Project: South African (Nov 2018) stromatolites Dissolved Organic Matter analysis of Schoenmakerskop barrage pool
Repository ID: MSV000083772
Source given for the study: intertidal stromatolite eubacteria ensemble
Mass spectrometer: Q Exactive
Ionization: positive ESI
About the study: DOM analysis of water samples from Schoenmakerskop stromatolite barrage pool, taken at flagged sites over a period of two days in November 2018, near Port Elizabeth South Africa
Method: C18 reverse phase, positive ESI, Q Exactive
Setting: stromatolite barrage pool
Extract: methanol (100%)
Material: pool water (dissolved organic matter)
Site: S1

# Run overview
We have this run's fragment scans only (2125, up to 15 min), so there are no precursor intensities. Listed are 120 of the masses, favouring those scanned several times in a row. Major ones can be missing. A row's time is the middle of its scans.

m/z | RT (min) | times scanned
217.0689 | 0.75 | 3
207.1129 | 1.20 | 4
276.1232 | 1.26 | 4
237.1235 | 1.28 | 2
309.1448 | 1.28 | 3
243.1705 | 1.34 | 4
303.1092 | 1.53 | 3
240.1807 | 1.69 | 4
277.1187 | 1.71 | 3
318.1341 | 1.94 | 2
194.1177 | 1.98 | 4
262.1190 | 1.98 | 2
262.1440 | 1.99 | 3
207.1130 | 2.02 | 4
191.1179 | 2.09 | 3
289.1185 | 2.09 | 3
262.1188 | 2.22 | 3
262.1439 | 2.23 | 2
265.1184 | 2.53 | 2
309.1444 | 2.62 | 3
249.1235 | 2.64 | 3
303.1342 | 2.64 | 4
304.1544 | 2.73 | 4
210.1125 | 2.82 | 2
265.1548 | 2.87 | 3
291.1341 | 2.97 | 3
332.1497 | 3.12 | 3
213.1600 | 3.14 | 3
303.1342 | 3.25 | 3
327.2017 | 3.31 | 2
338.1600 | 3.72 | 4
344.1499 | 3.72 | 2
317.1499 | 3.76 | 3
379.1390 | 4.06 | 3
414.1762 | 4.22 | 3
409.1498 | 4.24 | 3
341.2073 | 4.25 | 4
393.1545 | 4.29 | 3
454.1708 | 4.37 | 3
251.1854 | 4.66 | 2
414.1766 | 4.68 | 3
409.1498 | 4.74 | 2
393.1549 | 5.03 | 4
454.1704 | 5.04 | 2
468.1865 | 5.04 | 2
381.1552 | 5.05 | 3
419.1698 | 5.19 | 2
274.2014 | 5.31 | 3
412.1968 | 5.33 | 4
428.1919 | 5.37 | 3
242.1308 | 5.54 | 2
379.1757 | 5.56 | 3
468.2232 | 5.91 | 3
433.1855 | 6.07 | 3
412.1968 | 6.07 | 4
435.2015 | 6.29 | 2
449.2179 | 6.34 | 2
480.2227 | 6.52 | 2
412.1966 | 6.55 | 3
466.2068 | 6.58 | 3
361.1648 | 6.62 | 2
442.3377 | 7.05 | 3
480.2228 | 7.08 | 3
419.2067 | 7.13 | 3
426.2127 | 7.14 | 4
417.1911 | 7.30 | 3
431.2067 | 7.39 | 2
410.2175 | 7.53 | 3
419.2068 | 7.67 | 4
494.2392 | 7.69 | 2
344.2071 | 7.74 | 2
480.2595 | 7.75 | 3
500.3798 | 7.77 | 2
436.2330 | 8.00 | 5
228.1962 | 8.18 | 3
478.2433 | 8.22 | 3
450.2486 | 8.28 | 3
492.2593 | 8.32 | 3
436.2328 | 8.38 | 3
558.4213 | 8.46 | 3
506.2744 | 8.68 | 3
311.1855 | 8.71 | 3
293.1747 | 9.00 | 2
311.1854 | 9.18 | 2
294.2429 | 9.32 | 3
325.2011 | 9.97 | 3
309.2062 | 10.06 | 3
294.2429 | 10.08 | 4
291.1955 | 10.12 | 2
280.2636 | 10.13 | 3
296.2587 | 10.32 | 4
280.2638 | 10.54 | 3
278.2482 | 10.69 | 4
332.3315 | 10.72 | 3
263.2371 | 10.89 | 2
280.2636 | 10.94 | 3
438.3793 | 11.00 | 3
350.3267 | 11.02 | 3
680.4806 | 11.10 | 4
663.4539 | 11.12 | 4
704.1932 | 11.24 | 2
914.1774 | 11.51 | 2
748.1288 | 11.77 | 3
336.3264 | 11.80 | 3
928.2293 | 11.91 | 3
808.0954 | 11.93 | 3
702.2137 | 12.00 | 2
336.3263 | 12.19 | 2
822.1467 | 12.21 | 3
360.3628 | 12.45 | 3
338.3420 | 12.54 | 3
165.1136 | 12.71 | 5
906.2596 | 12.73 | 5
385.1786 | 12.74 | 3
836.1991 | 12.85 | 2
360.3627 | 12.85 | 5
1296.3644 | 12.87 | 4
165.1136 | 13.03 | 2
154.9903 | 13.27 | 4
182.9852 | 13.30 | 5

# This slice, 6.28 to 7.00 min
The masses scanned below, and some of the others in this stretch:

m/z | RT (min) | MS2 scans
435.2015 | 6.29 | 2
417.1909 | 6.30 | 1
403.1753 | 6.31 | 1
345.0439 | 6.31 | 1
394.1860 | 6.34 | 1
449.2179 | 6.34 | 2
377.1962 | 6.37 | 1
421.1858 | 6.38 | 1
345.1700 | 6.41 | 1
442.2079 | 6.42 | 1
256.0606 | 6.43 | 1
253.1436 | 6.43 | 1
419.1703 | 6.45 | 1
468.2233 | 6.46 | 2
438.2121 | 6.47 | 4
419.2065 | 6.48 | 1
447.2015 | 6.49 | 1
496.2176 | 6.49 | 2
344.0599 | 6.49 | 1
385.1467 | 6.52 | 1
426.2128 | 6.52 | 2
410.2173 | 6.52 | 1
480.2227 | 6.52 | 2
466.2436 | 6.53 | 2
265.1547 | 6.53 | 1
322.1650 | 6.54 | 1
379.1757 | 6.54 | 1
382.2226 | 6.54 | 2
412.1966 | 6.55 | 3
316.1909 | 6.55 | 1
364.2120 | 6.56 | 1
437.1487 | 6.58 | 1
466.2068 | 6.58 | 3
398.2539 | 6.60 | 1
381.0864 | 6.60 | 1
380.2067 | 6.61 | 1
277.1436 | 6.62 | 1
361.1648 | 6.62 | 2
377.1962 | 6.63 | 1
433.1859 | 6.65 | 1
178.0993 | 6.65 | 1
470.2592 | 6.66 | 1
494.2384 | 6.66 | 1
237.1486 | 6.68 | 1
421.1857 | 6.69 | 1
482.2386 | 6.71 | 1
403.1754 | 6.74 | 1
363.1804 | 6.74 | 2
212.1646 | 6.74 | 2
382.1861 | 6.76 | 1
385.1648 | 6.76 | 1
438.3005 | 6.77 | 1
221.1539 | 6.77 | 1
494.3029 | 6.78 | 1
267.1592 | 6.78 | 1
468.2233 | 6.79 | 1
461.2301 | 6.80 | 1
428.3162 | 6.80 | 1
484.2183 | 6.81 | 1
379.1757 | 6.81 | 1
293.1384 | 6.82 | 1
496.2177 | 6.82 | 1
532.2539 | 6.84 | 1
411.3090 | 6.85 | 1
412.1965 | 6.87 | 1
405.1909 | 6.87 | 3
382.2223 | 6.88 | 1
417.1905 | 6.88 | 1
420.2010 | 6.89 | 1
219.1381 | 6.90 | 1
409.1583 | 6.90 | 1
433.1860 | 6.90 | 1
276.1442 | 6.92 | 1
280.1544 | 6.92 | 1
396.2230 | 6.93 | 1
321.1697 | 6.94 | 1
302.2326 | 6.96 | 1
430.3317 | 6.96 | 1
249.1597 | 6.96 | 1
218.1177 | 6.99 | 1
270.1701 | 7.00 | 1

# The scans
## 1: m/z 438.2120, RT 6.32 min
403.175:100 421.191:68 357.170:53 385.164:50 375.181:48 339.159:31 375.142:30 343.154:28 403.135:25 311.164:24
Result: Ion C22H32NO8+, likely [M+NH4]+ of C22H28O8; structure open.
Peak formulas, by exact mass:
  403.175: C22H27O7+ (loss of H2O + NH3)
  385.164: C22H25O6+ (loss of 2 H2O + NH3)
  375.181: C21H27O6+ (loss of CH5NO2)
  357.170: C21H25O5+
  343.154: C20H23O5+
  339.159: C21H23O4+
  311.164: C20H23O3+

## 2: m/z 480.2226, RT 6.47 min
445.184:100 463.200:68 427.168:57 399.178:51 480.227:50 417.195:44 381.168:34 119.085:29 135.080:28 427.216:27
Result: Ion C24H34NO9+, likely [M+NH4]+ of C24H30O9; structure open.
Peak formulas, by exact mass:
  480.227: C24H34NO9+ precursor
  445.184: C24H29O8+ (loss of H2O + NH3)
  135.080: C9H11O+
  119.085: C9H11+

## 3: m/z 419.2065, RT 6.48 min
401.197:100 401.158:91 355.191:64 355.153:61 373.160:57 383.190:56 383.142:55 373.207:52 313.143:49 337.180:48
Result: The ion is C23H31O7+.
Peak formulas, by exact mass:
  401.197: C23H29O6+ (loss of H2O)
  355.191: C22H27O4+ (loss of CH2O2 + H2O)
  355.153: C21H23O5+
  337.180: C22H25O3+
  313.143: C19H21O4+

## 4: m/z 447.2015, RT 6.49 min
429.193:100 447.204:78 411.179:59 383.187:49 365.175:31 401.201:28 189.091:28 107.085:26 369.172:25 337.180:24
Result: Ion C24H31O8+, likely [M+H]+ of C24H30O8; structure open.
Peak formulas, by exact mass:
  447.204: C24H31O8+ precursor
  365.175: C23H25O4+
  337.180: C22H25O3+
  189.091: C12H13O2+
  107.085: C8H11+

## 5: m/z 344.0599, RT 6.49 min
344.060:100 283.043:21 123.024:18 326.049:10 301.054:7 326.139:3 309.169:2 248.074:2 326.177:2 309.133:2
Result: Mass differences fit H2O to 326.049, HNCO to 301.054. No formula scored well. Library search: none.

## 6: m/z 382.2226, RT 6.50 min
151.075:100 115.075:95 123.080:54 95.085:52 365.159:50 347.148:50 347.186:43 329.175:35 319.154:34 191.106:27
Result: Ion C20H32NO6+, likely [M+NH4]+ of C20H28O6; structure open.
Peak formulas, by exact mass:
  347.186: C20H27O5+ (loss of H2O + NH3)
  329.175: C20H25O4+ (loss of 2 H2O + NH3)
  319.154: C18H23O5+
  191.106: C12H15O2+
  151.075: C9H11O2+
  123.080: C8H11O+
  115.075: C6H11O2+
  95.085: C7H11+

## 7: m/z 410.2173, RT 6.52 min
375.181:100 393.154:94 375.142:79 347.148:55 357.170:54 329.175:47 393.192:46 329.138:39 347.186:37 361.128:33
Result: Ion C21H32NO7+, likely [M+NH4]+ of C21H28O7; structure open.
Peak formulas, by exact mass:
  375.181: C21H27O6+ (loss of H2O + NH3)
  357.170: C21H25O5+ (loss of 2 H2O + NH3)
  347.186: C20H27O5+ (loss of CH5NO2)
  347.148: C19H23O6+
  329.175: C20H25O4+
  329.138: C19H21O5+

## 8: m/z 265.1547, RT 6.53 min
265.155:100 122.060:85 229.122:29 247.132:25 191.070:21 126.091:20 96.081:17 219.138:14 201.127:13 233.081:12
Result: Ion C14H21N2O3+, likely [M+H]+ of C14H20N2O3; structure open.
Peak formulas, by exact mass:
  265.155: C14H21N2O3+ precursor
  191.070: C11H11O3+ (loss of C3H10N2)
  126.091: C7H12NO+
  122.060: C7H8NO+
  96.081: C6H10N+

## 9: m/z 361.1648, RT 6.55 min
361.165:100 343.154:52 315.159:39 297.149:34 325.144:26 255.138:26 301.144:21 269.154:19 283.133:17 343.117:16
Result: The ion is C20H25O6+.
Peak formulas, by exact mass:
  361.165: C20H25O6+ precursor
  343.154: C20H23O5+ (loss of H2O)
  325.144: C20H21O4+ (loss of 2 H2O)
  315.159: C19H23O4+ (loss of CH2O2)
  301.144: C18H21O4+ (loss of C2H4O2)
  297.149: C19H21O3+ (loss of CH2O2 + H2O)
  283.133: C18H19O3+ (loss of C2H6O3)
  269.154: C18H21O2+ (loss of C2H4O4)
  255.138: C17H19O2+

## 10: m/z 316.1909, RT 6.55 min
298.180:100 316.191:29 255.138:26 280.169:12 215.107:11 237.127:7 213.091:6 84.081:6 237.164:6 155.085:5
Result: Ion C19H26NO3+, likely [M+H]+ of C19H25NO3; structure open.
Peak formulas, by exact mass:
  316.191: C19H26NO3+ precursor
  298.180: C19H24NO2+ (loss of H2O)
  280.169: C19H22NO+ (loss of 2 H2O)
  255.138: C17H19O2+ (loss of C2H7NO)
  237.164: C18H21+ (loss of CH5NO3)
  237.127: C17H17O+
  215.107: C14H15O2+
  213.091: C14H13O2+
  155.085: C12H11+
  84.081: C5H10N+

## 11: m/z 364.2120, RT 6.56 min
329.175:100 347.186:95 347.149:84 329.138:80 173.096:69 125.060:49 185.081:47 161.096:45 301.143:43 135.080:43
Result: Mass differences fit NH3 to 347.186, H2O + NH3 to 329.175. By mass alone: 135.080 C9H11O+, 125.060 C7H9O2+. No formula scored well. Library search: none.

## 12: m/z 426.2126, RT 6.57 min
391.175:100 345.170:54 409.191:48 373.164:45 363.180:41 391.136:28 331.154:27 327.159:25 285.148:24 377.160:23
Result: Ion C21H32NO8+, likely [M+NH4]+ of C21H28O8; structure open.
Peak formulas, by exact mass:
  391.175: C21H27O7+ (loss of H2O + NH3)
  377.160: C20H25O7+
  373.164: C21H25O6+ (loss of 2 H2O + NH3)
  363.180: C20H27O6+ (loss of CH5NO2)
  345.170: C20H25O5+
  331.154: C19H23O5+
  327.159: C20H23O4+
  285.148: C18H21O3+

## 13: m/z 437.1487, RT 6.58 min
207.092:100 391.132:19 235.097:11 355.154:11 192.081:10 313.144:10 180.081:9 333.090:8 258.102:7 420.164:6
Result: [M+H]+ of C22H21ClN6O2: Losartan carboxylic acid, CCCCc1nc(Cl)c(C(=O)O)n1Cc1ccc(-c2ccccc2-c2nn[nH]n2)cc1, or an isomer much like it.
Chance of each structure for C22H21ClN6O2 [M+H]+:
  Losartan carboxylic acid, CCCCc1nc(Cl)c(C(=O)O)n1Cc1ccc(-c2ccccc2-c2nn[nH]n2)cc1: 0.25
  CC(=O)CCc1nc(Cl)c(CO)n1Cc1ccc(-c2ccccc2-c2nn[nH]n2)cc1 (in silico): 0.03
  not listed: 0.72
Peak formulas, by exact mass:
  355.154: C22H19N4O+ (loss of H3ClN2O)
  333.090: C19H14ClN4+
  313.144: C20H17N4+
  258.102: C17H12N3+
  235.097: C14H11N4+
  207.092: C14H11N2+
  192.081: C14H10N+
  180.081: C13H10N+

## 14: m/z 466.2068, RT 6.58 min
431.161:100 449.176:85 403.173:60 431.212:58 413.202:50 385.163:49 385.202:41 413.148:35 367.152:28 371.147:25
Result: Ion C23H32NO9+, likely [M+NH4]+ of C23H28O9; structure open.

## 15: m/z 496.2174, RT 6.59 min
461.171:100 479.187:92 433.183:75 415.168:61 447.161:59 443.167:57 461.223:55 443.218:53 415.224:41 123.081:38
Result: Ion C24H34NO10+, likely [M+NH4]+ of C24H30O10; structure open.
Peak formulas, by exact mass:
  123.081: C8H11O+

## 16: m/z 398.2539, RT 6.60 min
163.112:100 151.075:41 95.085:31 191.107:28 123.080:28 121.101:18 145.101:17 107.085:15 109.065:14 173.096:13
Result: The ion is C21H36NO6+.
Peak formulas, by exact mass:
  191.107: C12H15O2+
  173.096: C12H13O+
  163.112: C11H15O+
  151.075: C9H11O2+
  145.101: C11H13+
  123.080: C8H11O+
  121.101: C9H13+
  109.065: C7H9O+
  107.085: C8H11+
  95.085: C7H11+

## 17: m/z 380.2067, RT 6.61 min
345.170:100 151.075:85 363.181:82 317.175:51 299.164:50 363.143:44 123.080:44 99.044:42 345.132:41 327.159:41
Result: Ion C20H30NO6+, likely [M+NH4]+ of C20H26O6; structure open.
Peak formulas, by exact mass:
  363.181: C20H27O6+ (loss of NH3)
  345.170: C20H25O5+ (loss of H2O + NH3)
  327.159: C20H23O4+ (loss of 2 H2O + NH3)
  317.175: C19H25O4+ (loss of CH5NO2)
  299.164: C19H23O3+
  151.075: C9H11O2+
  123.080: C8H11O+
  99.044: C5H7O2+

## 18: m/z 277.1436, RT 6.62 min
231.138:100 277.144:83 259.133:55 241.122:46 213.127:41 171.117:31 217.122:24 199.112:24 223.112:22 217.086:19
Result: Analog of Burrodin (C=C1C(=O)OC2CC(C)C3C(O)CC(=O)C3(C)CC12); mass difference +12.0000, +C. Ion C16H21O4+, neutral C16H20O4. The link is tentative.
Peak formulas, by exact mass:
  277.144: C16H21O4+ precursor
  259.133: C16H19O3+ (loss of H2O)
  241.122: C16H17O2+ (loss of 2 H2O)
  231.138: C15H19O2+ (loss of CH2O2)
  223.112: C16H15O+ (loss of 3 H2O)
  217.122: C14H17O2+ (loss of C2H4O2)
  213.127: C15H17O+ (loss of CH2O2 + H2O)
  199.112: C14H15O+ (loss of C2H6O3)
  171.117: C13H15+

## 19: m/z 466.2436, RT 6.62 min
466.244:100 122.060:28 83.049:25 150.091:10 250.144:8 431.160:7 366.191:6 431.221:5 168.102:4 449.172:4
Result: Tentative composition C24H36NO8+.
Peak formulas, by exact mass:
  466.244: C24H36NO8+ precursor
  366.191: C19H28NO6+
  250.144: C14H20NO3+
  168.102: C9H14NO2+
  150.091: C9H12NO+
  122.060: C7H8NO+
  83.049: C5H7O+

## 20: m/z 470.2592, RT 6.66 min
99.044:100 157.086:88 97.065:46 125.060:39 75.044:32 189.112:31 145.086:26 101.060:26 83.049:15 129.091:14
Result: Ion C20H40NO11+, likely [M+NH4]+ of C20H36O11; structure open.
Chance of each structure for C20H36O11 [M+NH4]+:
  COC1OC(C)C(OC)C(C)(OC2OC(CO)C(OC)C(OC)C2OC(C)=O)C1OC: 0.10
  not listed: 0.90
Peak formulas, by exact mass:
  189.112: C9H17O4+
  157.086: C8H13O3+
  145.086: C7H13O3+
  129.091: C7H13O2+
  125.060: C7H9O2+
  101.060: C5H9O2+
  99.044: C5H7O2+
  97.065: C6H9O+
  83.049: C5H7O+
  75.044: C3H7O2+

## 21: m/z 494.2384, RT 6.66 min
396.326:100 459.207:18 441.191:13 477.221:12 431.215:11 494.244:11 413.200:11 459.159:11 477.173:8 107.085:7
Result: Ion C25H36NO9+, likely [M+NH4]+ of C25H32O9; structure open. Much of the strong signal is not assigned to this ion.

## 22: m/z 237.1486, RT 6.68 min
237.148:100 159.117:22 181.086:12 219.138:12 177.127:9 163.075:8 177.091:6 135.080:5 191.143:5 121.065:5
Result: Ion C14H21O3+, likely [M+H]+ of C14H20O3; structure open.
Peak formulas, by exact mass:
  237.148: C14H21O3+ precursor
  219.138: C14H19O2+ (loss of H2O)
  191.143: C13H19O+ (loss of CH2O2)
  181.086: C10H13O3+ (loss of C4H8)
  177.127: C12H17O+ (loss of C2H4O2)
  177.091: C11H13O2+ (loss of C3H8O)
  163.075: C10H11O2+ (loss of C4H10O)
  159.117: C12H15+ (loss of C2H6O3)
  135.080: C9H11O+
  121.065: C8H9O+

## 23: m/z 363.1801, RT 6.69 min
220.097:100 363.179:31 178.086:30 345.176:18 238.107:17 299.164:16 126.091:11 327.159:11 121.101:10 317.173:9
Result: Ion C20H27O6+, likely [M+H]+ of C20H26O6; structure open. Much of the strong signal is not assigned to this ion.

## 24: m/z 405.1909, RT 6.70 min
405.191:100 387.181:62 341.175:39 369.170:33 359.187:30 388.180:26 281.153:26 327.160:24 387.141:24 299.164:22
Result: Ion C22H29O7+, likely [M+H]+ of C22H28O7; structure open.
Peak formulas, by exact mass:
  405.191: C22H29O7+ precursor
  387.181: C22H27O6+ (loss of H2O)
  369.170: C22H25O5+ (loss of 2 H2O)
  341.175: C21H25O4+ (loss of CH2O2 + H2O)
  327.160: C20H23O4+ (loss of C2H6O3)
  299.164: C19H23O3+
  281.153: C19H21O2+

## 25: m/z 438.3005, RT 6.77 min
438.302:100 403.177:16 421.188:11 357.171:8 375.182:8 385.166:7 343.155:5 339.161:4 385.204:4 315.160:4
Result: No formula scored well. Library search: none.

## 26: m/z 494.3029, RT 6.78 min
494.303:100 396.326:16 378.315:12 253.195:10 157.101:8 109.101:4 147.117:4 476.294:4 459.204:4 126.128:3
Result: Mass differences fit H3PO4 to 396.326. By mass alone: 157.101 C12H13+, 147.117 C11H15+, 126.128 C8H16N+, 109.101 C8H13+. Formula candidates: C27H45NO5P+ 0.48. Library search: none.

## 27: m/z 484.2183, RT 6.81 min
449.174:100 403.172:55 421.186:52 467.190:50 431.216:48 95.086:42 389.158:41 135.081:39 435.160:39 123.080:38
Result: By mass alone: 135.081 C9H11O+, 123.080 C8H11O+, 95.086 C7H11+. No formula scored well. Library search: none.

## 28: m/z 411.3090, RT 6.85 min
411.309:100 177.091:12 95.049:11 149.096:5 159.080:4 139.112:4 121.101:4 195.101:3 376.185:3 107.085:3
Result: By mass alone: 149.096 C10H13O+, 139.112 C9H15O+, 121.101 C9H13+, 107.085 C8H11+, 95.049 C6H7O+. No formula scored well. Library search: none.

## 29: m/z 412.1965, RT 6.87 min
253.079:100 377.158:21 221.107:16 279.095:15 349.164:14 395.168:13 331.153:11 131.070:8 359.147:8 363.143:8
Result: Tentative composition C20H30NO8+.
Peak formulas, by exact mass:
  377.158: C20H25O7+ (loss of H2O + NH3)
  363.143: C19H23O7+
  349.164: C19H25O6+ (loss of CH5NO2)
  331.153: C19H23O5+
  131.070: C6H11O3+

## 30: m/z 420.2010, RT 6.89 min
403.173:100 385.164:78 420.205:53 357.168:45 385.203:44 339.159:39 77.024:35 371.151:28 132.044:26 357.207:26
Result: Mass differences fit NH3 to 403.173, H2O + NH3 to 385.164. By mass alone: 77.024 C2H5O3+. No formula scored well. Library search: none.

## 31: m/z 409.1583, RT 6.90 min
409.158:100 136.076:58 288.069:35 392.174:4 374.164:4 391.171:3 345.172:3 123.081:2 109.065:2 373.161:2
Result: Formula candidates: C23H25N2O3S+ 0.72. The first would be C23H24N2O3S as [M+H]+. Under C23H25N2O3S+: fragments: 288.069 C15H14NO3S+, 136.076 C8H10NO+, 123.081 C8H11O+, 109.065 C7H9O+. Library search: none.

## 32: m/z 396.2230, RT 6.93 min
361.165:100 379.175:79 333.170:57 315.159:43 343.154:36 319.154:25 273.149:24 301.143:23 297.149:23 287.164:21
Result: The ion is C17H34NO9+. This scan alone may not settle the call. Much of the strong signal is not assigned to this ion.

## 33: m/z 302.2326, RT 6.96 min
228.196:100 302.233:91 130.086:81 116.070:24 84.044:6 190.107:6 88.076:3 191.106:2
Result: The ion is C16H32NO4+.
Peak formulas, by exact mass:
  302.233: C16H32NO4+ precursor
  228.196: C13H26NO2+ (loss of C3H6O2)
  190.107: C8H16NO4+
  130.086: C6H12NO2+
  116.070: C5H10NO2+
  84.044: C4H6NO+

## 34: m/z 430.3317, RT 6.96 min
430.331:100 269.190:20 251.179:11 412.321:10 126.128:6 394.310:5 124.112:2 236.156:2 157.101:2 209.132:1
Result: The ion is C27H44NO3+.
Peak formulas, by exact mass:
  430.331: C27H44NO3+ precursor
  412.321: C27H42NO2+ (loss of H2O)
  394.310: C27H40NO+ (loss of 2 H2O)
  269.190: C19H25O+
  209.132: C16H17+
  157.101: C12H13+
  126.128: C8H16N+
  124.112: C8H14N+

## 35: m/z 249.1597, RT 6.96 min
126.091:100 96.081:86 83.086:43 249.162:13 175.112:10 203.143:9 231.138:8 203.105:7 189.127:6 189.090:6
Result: Tentative composition C14H21N2O2+.
Peak formulas, by exact mass:
  249.162: C14H21N2O2+ precursor
  189.127: C13H17O+ (loss of CH4N2O)
  189.090: C12H13O2+ (loss of C2H8N2)
  175.112: C12H15O+ (loss of C2H6N2O)
  126.091: C7H12NO+
  96.081: C6H10N+
  83.086: C6H11+

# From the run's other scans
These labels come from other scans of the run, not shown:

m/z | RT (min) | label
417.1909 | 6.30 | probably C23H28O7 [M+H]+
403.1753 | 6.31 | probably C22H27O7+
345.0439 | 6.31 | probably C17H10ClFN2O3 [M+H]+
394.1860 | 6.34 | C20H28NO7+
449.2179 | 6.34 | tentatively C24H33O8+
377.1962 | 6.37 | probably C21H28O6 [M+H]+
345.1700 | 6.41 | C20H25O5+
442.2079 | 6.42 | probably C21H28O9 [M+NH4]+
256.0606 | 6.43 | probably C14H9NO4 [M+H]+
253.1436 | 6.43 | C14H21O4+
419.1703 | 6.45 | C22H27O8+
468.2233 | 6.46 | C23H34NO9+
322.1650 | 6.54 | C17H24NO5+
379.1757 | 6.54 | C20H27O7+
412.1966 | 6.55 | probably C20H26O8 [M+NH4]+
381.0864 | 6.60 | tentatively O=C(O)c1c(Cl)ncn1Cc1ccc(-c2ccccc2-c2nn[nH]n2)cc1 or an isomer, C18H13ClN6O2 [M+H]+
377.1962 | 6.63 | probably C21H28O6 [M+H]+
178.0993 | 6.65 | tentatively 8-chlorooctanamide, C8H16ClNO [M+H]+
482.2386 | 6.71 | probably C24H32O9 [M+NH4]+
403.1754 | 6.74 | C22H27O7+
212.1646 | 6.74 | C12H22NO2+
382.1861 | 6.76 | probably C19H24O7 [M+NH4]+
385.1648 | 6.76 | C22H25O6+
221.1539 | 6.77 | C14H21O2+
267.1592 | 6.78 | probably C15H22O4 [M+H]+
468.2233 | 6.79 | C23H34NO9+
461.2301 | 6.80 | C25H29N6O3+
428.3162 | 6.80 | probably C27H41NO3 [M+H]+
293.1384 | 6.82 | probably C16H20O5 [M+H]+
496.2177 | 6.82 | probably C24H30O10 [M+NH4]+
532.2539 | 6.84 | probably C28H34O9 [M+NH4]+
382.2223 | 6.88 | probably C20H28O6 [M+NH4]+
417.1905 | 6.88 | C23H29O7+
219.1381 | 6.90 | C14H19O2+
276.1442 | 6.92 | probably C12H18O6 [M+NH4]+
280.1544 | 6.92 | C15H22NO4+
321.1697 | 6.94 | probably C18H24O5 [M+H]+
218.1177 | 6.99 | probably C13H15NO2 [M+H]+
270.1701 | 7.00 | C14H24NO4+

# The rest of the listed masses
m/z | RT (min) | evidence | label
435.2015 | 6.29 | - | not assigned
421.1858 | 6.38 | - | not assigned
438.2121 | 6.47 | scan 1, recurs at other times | probably C22H28O8 [M+NH4]+ (perhaps background, or a peak's tail)
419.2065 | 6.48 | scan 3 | C23H31O7+
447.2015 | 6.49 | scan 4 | probably C24H30O8 [M+H]+
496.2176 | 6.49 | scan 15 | probably C24H30O10 [M+NH4]+
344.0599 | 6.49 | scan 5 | not assigned
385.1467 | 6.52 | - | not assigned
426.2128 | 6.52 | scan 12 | probably C21H28O8 [M+NH4]+
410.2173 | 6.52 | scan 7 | probably C21H28O7 [M+NH4]+
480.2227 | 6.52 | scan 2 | probably C24H30O9 [M+NH4]+
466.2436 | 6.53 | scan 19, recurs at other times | tentatively C24H36NO8+ (perhaps background, or a peak's tail)
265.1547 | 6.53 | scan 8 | probably C14H20N2O3 [M+H]+
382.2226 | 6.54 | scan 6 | probably C20H28O6 [M+NH4]+
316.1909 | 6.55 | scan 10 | probably C19H25NO3 [M+H]+
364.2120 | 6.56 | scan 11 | not assigned
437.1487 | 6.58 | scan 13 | Losartan carboxylic acid or an isomer, C22H21ClN6O2 [M+H]+
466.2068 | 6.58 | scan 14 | probably C23H28O9 [M+NH4]+
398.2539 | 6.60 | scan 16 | C21H36NO6+
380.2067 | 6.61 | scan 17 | probably C20H26O6 [M+NH4]+
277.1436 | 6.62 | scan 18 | C16H21O4+
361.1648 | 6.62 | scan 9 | C20H25O6+
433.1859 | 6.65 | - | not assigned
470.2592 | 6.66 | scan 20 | probably C20H36O11 [M+NH4]+
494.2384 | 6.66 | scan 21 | probably C25H32O9 [M+NH4]+ (the spectrum may be mixed)
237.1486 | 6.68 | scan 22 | probably C14H20O3 [M+H]+
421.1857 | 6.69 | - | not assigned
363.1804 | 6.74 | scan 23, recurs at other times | probably C20H26O6 [M+H]+ (the spectrum may be mixed) (perhaps background, or a peak's tail)
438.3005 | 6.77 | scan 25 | not assigned
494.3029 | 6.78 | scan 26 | not assigned
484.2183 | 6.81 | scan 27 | not assigned
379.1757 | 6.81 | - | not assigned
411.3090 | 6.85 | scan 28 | not assigned
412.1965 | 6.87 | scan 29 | tentatively C20H30NO8+
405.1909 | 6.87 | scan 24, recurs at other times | probably C22H28O7 [M+H]+ (perhaps background, or a peak's tail)
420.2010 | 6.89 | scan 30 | not assigned
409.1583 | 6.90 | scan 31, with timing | probably [M+2Na-H]+ of the molecule that gives 382.2223 (C20H28O6)
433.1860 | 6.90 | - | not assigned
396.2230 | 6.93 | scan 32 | probably C17H34NO9+ (the spectrum may be mixed)
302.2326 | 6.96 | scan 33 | C16H32NO4+
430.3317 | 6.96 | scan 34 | C27H44NO3+
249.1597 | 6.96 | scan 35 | tentatively C14H21N2O2+

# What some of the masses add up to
- At 6.88 min, 2 masses probably come from one molecule, C20H28O6: 382.2223 [M+NH4]+ and 409.1583 [M+2Na-H]+.